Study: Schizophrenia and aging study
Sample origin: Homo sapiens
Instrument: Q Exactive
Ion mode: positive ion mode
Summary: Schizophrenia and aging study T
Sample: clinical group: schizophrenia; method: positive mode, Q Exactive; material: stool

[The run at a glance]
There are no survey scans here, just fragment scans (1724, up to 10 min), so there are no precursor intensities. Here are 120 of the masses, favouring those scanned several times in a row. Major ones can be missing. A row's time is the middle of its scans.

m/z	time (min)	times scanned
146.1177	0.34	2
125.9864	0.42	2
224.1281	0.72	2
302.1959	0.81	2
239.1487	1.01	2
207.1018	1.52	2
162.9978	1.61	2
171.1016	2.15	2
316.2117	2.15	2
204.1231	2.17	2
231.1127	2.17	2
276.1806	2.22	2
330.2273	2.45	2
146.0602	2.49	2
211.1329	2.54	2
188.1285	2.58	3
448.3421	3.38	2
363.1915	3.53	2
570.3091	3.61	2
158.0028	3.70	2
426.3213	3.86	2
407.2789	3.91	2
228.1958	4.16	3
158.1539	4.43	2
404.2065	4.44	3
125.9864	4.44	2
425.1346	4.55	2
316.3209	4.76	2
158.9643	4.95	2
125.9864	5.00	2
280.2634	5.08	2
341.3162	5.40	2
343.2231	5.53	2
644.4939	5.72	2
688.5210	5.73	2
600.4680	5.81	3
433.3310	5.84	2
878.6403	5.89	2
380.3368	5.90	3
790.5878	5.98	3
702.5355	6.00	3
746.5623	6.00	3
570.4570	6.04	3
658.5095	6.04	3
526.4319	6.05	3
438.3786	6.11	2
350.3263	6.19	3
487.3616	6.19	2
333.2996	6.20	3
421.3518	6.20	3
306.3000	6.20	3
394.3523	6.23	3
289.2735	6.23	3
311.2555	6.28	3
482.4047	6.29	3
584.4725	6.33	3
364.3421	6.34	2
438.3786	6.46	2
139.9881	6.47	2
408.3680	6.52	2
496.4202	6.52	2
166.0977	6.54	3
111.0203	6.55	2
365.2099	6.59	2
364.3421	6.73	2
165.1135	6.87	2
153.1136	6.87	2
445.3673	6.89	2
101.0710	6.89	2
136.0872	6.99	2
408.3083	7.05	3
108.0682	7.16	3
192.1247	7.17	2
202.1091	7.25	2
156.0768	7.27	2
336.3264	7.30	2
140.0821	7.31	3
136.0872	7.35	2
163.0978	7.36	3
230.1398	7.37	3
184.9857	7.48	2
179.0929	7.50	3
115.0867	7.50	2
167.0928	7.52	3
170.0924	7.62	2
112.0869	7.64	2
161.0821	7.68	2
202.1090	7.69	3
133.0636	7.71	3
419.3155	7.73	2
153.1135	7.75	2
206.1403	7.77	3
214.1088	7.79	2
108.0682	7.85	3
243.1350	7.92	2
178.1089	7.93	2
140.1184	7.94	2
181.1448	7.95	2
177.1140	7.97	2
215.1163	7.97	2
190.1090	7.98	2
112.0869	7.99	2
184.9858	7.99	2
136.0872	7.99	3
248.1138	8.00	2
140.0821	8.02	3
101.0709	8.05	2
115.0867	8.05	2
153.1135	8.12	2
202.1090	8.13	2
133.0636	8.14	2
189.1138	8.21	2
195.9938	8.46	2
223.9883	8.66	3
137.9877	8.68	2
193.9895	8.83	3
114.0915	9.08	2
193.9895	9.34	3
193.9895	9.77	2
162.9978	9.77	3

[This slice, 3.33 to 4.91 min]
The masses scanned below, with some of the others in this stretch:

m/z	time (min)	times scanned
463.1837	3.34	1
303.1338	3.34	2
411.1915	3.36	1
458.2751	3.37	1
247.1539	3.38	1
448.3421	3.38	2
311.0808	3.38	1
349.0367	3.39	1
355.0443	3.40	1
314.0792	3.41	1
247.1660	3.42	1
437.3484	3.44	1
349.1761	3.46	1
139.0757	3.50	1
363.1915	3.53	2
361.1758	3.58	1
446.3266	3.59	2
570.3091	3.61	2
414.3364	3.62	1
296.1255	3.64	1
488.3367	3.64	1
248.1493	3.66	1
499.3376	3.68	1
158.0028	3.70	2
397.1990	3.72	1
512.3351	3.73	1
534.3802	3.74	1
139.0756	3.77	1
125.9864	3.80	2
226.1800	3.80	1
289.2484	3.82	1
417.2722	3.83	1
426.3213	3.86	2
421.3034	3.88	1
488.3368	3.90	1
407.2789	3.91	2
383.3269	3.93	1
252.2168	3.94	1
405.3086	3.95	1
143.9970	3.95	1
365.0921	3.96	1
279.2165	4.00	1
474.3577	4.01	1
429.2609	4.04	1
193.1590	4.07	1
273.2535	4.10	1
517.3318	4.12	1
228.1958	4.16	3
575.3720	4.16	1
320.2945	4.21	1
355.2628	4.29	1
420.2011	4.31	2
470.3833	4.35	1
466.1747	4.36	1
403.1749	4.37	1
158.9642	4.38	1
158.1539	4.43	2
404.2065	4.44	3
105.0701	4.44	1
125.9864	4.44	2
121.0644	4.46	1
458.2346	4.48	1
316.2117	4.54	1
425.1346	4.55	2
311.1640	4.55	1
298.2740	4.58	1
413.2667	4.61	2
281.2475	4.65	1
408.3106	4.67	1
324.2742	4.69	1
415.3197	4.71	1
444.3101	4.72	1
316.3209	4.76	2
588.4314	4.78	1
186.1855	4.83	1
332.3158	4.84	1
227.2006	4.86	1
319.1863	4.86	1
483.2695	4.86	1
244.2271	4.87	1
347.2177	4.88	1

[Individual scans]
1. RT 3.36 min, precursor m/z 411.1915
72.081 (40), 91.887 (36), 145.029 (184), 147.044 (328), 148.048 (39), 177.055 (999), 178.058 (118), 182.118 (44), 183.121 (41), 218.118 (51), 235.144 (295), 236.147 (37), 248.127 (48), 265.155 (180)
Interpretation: [M+H]+ of C23H26N2O5, probably COc1cc(C=CC(=O)NCCCCNC(=O)C=Cc2ccc(O)cc2)ccc1O. Likely class: Cinnamic acids and derivatives.
Possible structures for C23H26N2O5 [M+H]+ (probability):
COc1cc(C=CC(=O)NCCCCNC(=O)C=Cc2ccc(O)cc2)ccc1O 70%
Coumaroyl feruloylputrescine, COc1cc(C=CC(=O)N(CCCCN)C(=O)C=Cc2ccc(O)cc2)ccc1O 4%
not listed 26%
Peak formulas, by exact mass:
145.029 C9H5O2+
147.044 C9H7O2+ coumaroyl acylium
177.055 C10H9O3+ feruloyl acylium
182.118 C10H16NO2+
218.118 C13H16NO2+
235.144 C13H19N2O2+
248.127 C14H18NO3+
265.155 C14H21N2O3+

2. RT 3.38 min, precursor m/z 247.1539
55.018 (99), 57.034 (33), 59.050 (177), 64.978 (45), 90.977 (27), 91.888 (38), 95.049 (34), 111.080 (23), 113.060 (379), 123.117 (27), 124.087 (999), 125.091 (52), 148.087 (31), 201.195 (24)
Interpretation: The ion is C12H23O5+. This ion alone may not settle the call.

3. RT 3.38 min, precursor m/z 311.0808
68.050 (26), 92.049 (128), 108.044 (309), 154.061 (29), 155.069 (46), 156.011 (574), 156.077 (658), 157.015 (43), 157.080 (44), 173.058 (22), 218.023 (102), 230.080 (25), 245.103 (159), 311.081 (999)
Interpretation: Sulfadimethoxine, C12H14N4O4S, [M+H]+, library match (level 2). SMILES COc1cc(NS(=O)(=O)c2ccc(N)cc2)nc(OC)n1 Ambiguous: Sulfadoxine (COc1ncnc(NS(=O)(=O)c2ccc(N)cc2)c1OC) fits too. Class: Benzene and substituted derivatives.
Peak formulas, by exact mass:
92.049 C6H6N+
108.044 C6H6NO+
154.061 C6H8N3O2+
156.011 C6H6NO2S+
156.077 C6H10N3O2+
218.023 C6H8N3O4S+ loss of C6H7N
245.103 C12H13N4O2+ loss of H2O2S
311.081 C12H15N4O4S+ precursor

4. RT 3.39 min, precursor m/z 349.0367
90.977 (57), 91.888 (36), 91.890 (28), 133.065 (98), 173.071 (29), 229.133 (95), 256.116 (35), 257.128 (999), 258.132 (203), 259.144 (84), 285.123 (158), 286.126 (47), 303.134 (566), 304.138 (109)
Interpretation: Comes out with scan 3, and the two masses fit one molecule, C12H14N4O4S, as [M+H]+ there and [M+K]+ here. That would make the ion C12H14KN4O4S+.

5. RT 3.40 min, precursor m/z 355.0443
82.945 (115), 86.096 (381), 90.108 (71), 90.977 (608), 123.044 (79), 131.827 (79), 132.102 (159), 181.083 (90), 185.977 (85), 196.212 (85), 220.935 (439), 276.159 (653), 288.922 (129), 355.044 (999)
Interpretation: Elutes with scan 3, and together they fit one molecule, C12H14N4O4S, as [M+H]+ there and [M+2Na-H]+ here. From this scan alone: Reads as inorganic or metal-containing ion.

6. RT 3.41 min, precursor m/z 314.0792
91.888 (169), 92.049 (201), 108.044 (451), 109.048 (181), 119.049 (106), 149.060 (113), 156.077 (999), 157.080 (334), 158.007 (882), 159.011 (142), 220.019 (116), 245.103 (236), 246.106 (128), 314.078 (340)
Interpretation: Small ions: 156.077 C6H10N3O2+, 108.044 C6H6NO+, 92.049 C6H6N+. No formula scored well. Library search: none.

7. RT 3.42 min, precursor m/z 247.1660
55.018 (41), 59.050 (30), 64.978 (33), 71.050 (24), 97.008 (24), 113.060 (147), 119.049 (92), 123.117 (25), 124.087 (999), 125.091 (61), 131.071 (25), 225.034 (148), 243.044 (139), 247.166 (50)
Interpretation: Ion formula probably C12H19N6+. This scan alone may not settle the call.
Peak formulas, by exact mass:
124.087 C6H10N3+
247.166 C12H19N6+ precursor

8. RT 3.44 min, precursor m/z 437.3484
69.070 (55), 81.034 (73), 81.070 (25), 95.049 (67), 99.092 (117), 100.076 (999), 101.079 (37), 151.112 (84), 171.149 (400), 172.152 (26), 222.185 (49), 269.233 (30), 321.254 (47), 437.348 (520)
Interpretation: Formula candidates: C24H45N4O3+ 0.53. Top candidate: [M+H]+ of C24H44N4O3. Under C24H45N4O3+: fragments: 321.254 C19H33N2O2+, 222.185 C14H24NO+, 171.149 C9H19N2O+, 151.112 C10H15O+, 100.076 C5H10NO+, 99.092 C5H11N2+, 95.049 C6H7O+, 81.034 C5H5O+, 69.070 C5H9+. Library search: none.

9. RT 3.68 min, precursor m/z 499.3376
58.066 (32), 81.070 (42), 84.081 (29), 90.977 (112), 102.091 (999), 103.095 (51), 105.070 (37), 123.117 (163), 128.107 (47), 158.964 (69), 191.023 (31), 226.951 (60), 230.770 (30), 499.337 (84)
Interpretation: Ion formula probably C26H47N2O7+. This ion alone may not settle the call.
Peak formulas, by exact mass:
81.070 C6H9+
102.091 C5H12NO+
123.117 C9H15+
128.107 C7H14NO+
499.337 C26H47N2O7+ precursor

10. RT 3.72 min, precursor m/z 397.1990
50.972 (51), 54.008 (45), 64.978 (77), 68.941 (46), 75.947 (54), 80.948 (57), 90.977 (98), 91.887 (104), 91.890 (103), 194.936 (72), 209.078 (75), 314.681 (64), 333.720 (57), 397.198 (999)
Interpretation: The ion is C22H30NaO5+. This ion alone may not settle the call.

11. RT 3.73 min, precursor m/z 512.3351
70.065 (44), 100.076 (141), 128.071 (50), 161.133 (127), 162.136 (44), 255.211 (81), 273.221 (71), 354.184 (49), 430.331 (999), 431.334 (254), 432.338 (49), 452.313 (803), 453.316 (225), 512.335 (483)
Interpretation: Likely formula C29H47NO5 ([M+Na]+, ion C29H47NNaO5+).
Possible structures for C29H47NO5 [M+Na]+ (probability):
CC(=O)OC1CC(CO)CNC12OC1CC3C4CCC5CC(O)CCC5(C)C4CCC3(C)C1C2C (in silico) 9%
CC(=O)OC1CCC2(C)C(CCC3C2CCC2(C)C3CC3OC4(NCC(CO)CC4O)C(C)C32)C1 (in silico) 6%
not listed 85%
Peak formulas, by exact mass:
70.065 C4H8N+
100.076 C5H10NO+
128.071 C6H10NO2+
161.133 C12H17+
255.211 C19H27+
273.221 C19H29O+
430.331 C27H44NO3+ loss of C2H3NaO2
452.313 C27H43NNaO3+ loss of C2H4O2
512.335 C29H47NNaO5+ precursor

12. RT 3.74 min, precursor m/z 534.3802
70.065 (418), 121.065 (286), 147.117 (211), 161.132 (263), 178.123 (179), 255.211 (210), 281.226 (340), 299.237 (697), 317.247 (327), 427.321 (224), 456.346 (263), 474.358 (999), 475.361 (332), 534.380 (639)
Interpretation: Formula candidates: C31H52NO6+ 0.79. Under C31H52NO6+: assigned ions: 474.358 C29H48NO4+, 456.346 C29H46NO3+, 427.321 C28H43O3+, 317.247 C21H33O2+, 299.237 C21H31O+, 281.226 C21H29+, 255.211 C19H27+, 178.123 C11H16NO+, 161.132 C12H17+, 147.117 C11H15+, 121.065 C8H9O+, 70.065 C4H8N+. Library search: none.

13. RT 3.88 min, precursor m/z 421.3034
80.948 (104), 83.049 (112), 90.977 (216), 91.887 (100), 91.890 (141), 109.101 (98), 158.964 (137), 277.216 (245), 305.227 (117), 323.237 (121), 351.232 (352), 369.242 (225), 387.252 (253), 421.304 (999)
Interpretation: Small ions: 109.101 C8H13+, 83.049 C5H7O+. No formula scored well. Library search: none.

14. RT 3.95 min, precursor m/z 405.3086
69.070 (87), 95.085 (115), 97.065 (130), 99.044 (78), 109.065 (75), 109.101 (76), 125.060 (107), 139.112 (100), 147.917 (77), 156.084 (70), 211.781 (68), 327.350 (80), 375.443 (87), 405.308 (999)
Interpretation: Likely formula C22H42N2O3 ([M+Na]+, ion C22H42N2NaO3+). This ion alone may not settle the call.
Peak formulas, by exact mass:
69.070 C5H9+
95.085 C7H11+
97.065 C6H9O+
99.044 C5H7O2+
109.065 C7H9O+
109.101 C8H13+
125.060 C7H9O2+
139.112 C9H15O+
405.308 C22H42N2NaO3+ precursor

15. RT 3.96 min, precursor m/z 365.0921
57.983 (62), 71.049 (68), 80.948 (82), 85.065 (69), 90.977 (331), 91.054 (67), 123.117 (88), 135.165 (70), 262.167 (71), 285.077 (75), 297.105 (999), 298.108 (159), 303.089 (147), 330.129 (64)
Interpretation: Small ions: 123.117 C9H15+, 91.054 C7H7+, 85.065 C5H9O+, 71.049 C4H7O+. No formula scored well. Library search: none.

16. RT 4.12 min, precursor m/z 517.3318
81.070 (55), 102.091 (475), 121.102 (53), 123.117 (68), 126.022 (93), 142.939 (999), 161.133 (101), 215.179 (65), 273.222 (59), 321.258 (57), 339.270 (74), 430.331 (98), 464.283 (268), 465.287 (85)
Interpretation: Small ions: 161.133 C12H17+, 123.117 C9H15+, 121.102 C9H13+, 102.091 C5H12NO+, 81.070 C6H9+. No formula scored well. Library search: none.

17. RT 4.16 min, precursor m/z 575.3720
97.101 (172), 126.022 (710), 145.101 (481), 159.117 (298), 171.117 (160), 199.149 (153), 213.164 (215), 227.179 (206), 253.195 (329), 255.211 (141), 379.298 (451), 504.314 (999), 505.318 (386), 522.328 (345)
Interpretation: [M+NH4]+ of C29H51NO7S; a weak lead is CC(CCCC(C)C1CCC2C3C(O)CC4CC(O)CCC4(C)C3CC(O)C12C)C(=O)NCCS(=O)(=O)O or something close to it. Likely class: Steroids and steroid derivatives.
Possible structures for C29H51NO7S [M+NH4]+ (probability):
CC(CCCC(C)C1CCC2C3C(O)CC4CC(O)CCC4(C)C3CC(O)C12C)C(=O)NCCS(=O)(=O)O 25%
not listed 75%
Peak formulas, by exact mass:
97.101 C7H13+
126.022 C2H8NO3S+
145.101 C11H13+
159.117 C12H15+
171.117 C13H15+
199.149 C15H19+
213.164 C16H21+
227.179 C17H23+
253.195 C19H25+
255.211 C19H27+
379.298 C19H43N2O3S+
504.314 C29H46NO4S+

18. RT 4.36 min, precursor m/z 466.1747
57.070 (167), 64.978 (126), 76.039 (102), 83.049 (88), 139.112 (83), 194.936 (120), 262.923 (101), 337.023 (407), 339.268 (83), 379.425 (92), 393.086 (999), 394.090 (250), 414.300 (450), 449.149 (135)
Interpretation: Precursor loses NH3 to 449.149. Small ions: 139.112 C9H15O+, 83.049 C5H7O+, 76.039 C2H6NO2+, 57.070 C4H9+. No formula scored well. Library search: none.

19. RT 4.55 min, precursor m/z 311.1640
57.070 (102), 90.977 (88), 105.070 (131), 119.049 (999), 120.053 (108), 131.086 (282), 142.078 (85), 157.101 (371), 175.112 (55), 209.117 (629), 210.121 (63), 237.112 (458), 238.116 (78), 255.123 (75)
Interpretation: Ion formula probably C20H23O3+.
Peak formulas, by exact mass:
57.070 C4H9+
105.070 C8H9+
119.049 C8H7O+
131.086 C10H11+
157.101 C12H13+
175.112 C12H15O+
209.117 C12H17O3+

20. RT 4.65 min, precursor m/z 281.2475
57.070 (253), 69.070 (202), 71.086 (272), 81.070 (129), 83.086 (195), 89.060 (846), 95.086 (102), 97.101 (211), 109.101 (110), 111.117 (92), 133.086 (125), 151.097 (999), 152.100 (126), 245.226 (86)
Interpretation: The ion is C18H33O2+.
Peak formulas, by exact mass:
57.070 C4H9+
69.070 C5H9+
71.086 C5H11+
81.070 C6H9+
83.086 C6H11+
95.086 C7H11+
97.101 C7H13+
109.101 C8H13+
111.117 C8H15+
245.226 C18H29+ loss of 2 H2O

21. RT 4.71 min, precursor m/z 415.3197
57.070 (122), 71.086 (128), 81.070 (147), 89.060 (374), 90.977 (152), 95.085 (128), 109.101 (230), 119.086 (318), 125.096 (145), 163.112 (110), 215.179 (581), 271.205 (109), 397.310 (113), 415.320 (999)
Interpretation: Likely formula C27H42O3 ([M+H]+, ion C27H43O3+).
Possible structures for C27H42O3 [M+H]+ (probability):
C=C1C2C(CC3C4CCC5CC(O)CCC5(C)C4CCC32C)OC12CCC(C)CO2 11%
CC1CCC2(OC1)OC1C(=O)C3C4CCC5CCCCC5(C)C4CCC3(C)C1C2C 7%
CC1CCC2(OC1)OC1CC3C4CCC5CCCCC5(C)C4C(=O)CC3(C)C1C2C 3%
not listed 79%
Peak formulas, by exact mass:
57.070 C4H9+
71.086 C5H11+
81.070 C6H9+
95.085 C7H11+
109.101 C8H13+
119.086 C9H11+
125.096 C8H13O+
163.112 C11H15O+
215.179 C16H23+
271.205 C19H27O+
397.310 C27H41O2+ loss of H2O
415.320 C27H43O3+ precursor

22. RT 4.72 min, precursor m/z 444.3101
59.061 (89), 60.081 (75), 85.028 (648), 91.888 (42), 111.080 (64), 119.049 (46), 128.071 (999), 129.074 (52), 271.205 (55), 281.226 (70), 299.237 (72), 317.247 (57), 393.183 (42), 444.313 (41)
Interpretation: Ion formula probably C27H42NO4+.
Peak formulas, by exact mass:
60.081 C3H10N+
85.028 C4H5O2+
111.080 C7H11O+
119.049 C8H7O+
128.071 C6H10NO2+
271.205 C19H27O+
281.226 C21H29+
299.237 C21H31O+
317.247 C21H33O2+
444.313 C27H42NO4+ precursor

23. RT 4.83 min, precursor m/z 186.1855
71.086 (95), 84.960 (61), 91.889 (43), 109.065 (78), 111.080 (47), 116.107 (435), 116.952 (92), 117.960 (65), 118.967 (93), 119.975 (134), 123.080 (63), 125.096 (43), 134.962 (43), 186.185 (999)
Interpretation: Likely formula C11H23NO ([M+H]+, ion C11H24NO+).

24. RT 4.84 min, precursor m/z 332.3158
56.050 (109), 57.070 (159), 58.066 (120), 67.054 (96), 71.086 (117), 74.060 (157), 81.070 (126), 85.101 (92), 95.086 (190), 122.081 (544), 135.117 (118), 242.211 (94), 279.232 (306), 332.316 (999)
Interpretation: Ion formula probably C19H42NO3+. This scan alone may not settle the call.
Possible structures for C19H38O3 [M+NH4]+ (probability):
Methyl 12-hydroxyoctadecanoate, CCCCCCC(O)CCCCCCCCCCC(=O)OC 4%
methyl 10-hydroxyoctadecanoate, CCCCCCCCC(O)CCCCCCCCC(=O)OC 4%
methyl 13-hydroxyoctadecanoate, CCCCCC(O)CCCCCCCCCCCC(=O)OC 3%
not listed 89%
Peak formulas, by exact mass:
56.050 C3H6N+
57.070 C4H9+
58.066 C3H8N+
67.054 C5H7+
71.086 C5H11+
74.060 C3H8NO+
81.070 C6H9+
85.101 C6H13+
95.086 C7H11+
122.081 C4H12NO3+
135.117 C10H15+
332.316 C19H42NO3+ precursor

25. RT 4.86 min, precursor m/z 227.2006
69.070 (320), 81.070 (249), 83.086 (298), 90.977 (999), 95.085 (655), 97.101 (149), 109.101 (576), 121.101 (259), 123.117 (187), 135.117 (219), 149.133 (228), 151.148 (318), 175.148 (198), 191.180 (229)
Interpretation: Likely formula C14H26O2 ([M+H]+, ion C14H27O2+).
Peak formulas, by exact mass:
69.070 C5H9+
81.070 C6H9+
83.086 C6H11+
95.085 C7H11+
97.101 C7H13+
109.101 C8H13+
121.101 C9H13+
123.117 C9H15+
149.133 C11H17+
151.148 C11H19+ loss of C3H8O2
175.148 C13H19+
191.180 C14H23+ loss of 2 H2O

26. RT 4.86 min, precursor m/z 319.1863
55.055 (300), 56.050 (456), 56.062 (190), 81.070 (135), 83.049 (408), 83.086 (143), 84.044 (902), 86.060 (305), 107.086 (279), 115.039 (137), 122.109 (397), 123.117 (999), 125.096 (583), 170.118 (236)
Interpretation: Likely formula C14H23NO6 ([M+NH4]+, ion C14H27N2O6+). Likely class: Fatty Acyls. This ion alone may not settle the call.
Peak formulas, by exact mass:
55.055 C4H7+
56.050 C3H6N+
81.070 C6H9+
83.049 C5H7O+
83.086 C6H11+
84.044 C4H6NO+
86.060 C4H8NO+
107.086 C8H11+
115.039 C5H7O3+
123.117 C9H15+
125.096 C8H13O+
170.118 C9H16NO2+

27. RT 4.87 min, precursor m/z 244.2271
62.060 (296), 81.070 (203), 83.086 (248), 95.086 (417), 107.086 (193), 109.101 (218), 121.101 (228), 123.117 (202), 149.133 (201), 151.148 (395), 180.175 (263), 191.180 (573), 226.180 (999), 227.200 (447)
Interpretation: Appears at about the same time as scan 25, and together they fit one molecule, C14H26O2, as [M+H]+ there and [M+NH4]+ here. The ion is then C14H30NO2+.
Peak formulas, by exact mass:
81.070 C6H9+
83.086 C6H11+
95.086 C7H11+
107.086 C8H11+
109.101 C8H13+
121.101 C9H13+
123.117 C9H15+
149.133 C11H17+
151.148 C11H19+
180.175 C12H22N+
191.180 C14H23+ loss of 2 H2O + NH3
227.200 C14H27O2+ loss of NH3

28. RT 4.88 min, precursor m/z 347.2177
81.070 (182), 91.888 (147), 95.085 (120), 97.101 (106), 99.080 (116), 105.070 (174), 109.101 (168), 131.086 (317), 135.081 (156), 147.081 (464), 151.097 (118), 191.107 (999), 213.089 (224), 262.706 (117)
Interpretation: Small ions: 151.097 C6H15O4+, 135.081 C9H11O+, 131.086 C10H11+, 109.101 C8H13+, 105.070 C8H9+, 99.080 C6H11O+, 97.101 C7H13+, 95.085 C7H11+, 81.070 C6H9+. Formula candidates: C16H31N2O6+ 0.10. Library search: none.

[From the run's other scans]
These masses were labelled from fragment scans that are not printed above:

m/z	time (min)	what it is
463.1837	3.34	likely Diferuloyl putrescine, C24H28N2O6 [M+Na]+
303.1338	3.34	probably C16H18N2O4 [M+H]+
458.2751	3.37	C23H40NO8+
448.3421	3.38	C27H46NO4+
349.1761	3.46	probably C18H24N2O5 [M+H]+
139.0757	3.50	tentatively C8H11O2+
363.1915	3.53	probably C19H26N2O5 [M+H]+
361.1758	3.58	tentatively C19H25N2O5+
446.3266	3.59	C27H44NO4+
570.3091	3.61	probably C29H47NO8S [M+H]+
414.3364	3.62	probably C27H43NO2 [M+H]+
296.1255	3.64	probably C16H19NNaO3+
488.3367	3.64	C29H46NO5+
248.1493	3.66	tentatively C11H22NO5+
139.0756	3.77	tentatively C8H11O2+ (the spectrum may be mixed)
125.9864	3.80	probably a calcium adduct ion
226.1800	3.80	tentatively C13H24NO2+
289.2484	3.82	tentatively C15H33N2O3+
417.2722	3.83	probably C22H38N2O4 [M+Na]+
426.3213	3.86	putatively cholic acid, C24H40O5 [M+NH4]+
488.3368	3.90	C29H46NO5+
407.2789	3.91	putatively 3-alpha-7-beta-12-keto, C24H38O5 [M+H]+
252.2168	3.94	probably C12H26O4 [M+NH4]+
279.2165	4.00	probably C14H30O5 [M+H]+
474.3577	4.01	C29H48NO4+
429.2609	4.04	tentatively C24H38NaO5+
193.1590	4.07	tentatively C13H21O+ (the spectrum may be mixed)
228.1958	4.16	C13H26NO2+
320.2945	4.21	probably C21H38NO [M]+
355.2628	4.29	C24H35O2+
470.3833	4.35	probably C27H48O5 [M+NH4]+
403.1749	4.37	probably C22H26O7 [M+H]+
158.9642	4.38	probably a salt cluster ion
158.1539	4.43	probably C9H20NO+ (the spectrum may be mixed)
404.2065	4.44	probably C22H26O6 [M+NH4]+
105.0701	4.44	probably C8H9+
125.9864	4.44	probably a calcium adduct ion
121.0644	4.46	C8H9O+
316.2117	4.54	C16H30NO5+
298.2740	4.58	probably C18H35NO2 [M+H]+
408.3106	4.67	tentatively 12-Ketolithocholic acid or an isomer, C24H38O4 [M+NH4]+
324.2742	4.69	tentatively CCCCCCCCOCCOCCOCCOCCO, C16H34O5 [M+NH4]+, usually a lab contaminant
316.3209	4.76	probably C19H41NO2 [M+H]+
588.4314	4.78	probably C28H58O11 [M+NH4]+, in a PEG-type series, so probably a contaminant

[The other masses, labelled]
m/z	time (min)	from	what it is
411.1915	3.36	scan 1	likely COc1cc(C=CC(=O)NCCCCNC(=O)C=Cc2ccc(O)cc2)ccc1O, C23H26N2O5 [M+H]+
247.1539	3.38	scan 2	probably C12H23O5+
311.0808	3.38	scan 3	putatively Sulfadimethoxine or an isomer, C12H14N4O4S [M+H]+, often an added standard
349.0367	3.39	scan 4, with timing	probably [M+K]+ of the molecule that gives 311.0808 (putatively Sulfadimethoxine or an isomer), often an added standard
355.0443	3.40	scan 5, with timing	probably [M+2Na-H]+ of the molecule that gives 311.0808 (putatively Sulfadimethoxine or an isomer), often an added standard
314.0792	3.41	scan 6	no label
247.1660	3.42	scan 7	tentatively C12H19N6+
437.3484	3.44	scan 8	no label
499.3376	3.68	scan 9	tentatively C26H47N2O7+
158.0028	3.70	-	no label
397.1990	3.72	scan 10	probably C22H30NaO5+
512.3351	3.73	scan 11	probably C29H47NO5 [M+Na]+
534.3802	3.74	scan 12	no label
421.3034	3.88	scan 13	no label
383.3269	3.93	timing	probably [M+H]+ of the molecule that gives 405.3086 (C22H42N2O3)
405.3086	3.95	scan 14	probably C22H42N2O3 [M+Na]+
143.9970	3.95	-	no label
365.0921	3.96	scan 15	no label
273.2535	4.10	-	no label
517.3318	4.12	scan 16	no label
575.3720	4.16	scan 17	tentatively CC(CCCC(C)C1CCC2C3C(O)CC4CC(O)CCC4(C)C3CC(O)C12C)C(=O)NCCS(=O)(=O)O or an isomer, C29H51NO7S [M+NH4]+
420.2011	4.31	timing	probably [M+NH4]+ of the molecule that gives 403.1749 (C22H26O7)
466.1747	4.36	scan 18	no label
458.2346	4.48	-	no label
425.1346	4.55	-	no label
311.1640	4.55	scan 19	tentatively C20H23O3+
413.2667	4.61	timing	probably [M+Na]+ of the molecule that gives 408.3106 (tentatively 12-Ketolithocholic acid or an isomer)
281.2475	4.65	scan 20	C18H33O2+
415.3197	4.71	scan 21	probably C27H42O3 [M+H]+
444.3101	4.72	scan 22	tentatively C27H42NO4+
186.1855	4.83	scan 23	probably C11H23NO [M+H]+
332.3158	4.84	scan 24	tentatively C19H42NO3+
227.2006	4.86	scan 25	probably C14H26O2 [M+H]+
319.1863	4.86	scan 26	probably C14H23NO6 [M+NH4]+
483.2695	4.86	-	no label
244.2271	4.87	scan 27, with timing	probably [M+NH4]+ of the molecule that gives 227.2006 (C14H26O2)
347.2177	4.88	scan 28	no label

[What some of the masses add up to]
- At 3.38 min, 3 masses probably come from one molecule, putatively Sulfadimethoxine or an isomer (C12H14N4O4S), often an added standard: 311.0808 [M+H]+, 349.0367 [M+K]+ and 355.0443 [M+2Na-H]+.
- At 3.95 min, 2 masses probably come from one molecule, C22H42N2O3: 405.3086 [M+Na]+ and 383.3269 [M+H]+.
- At 4.37 min, 2 masses probably come from one molecule, C22H26O7: 403.1749 [M+H]+ and 420.2011 [M+NH4]+.
- At 4.67 min, 2 masses probably come from one molecule, tentatively 12-Ketolithocholic acid or an isomer (C24H38O4): 408.3106 [M+NH4]+ and 413.2667 [M+Na]+.
- At 4.86 min, 2 masses probably come from one molecule, C14H26O2: 227.2006 [M+H]+ and 244.2271 [M+NH4]+.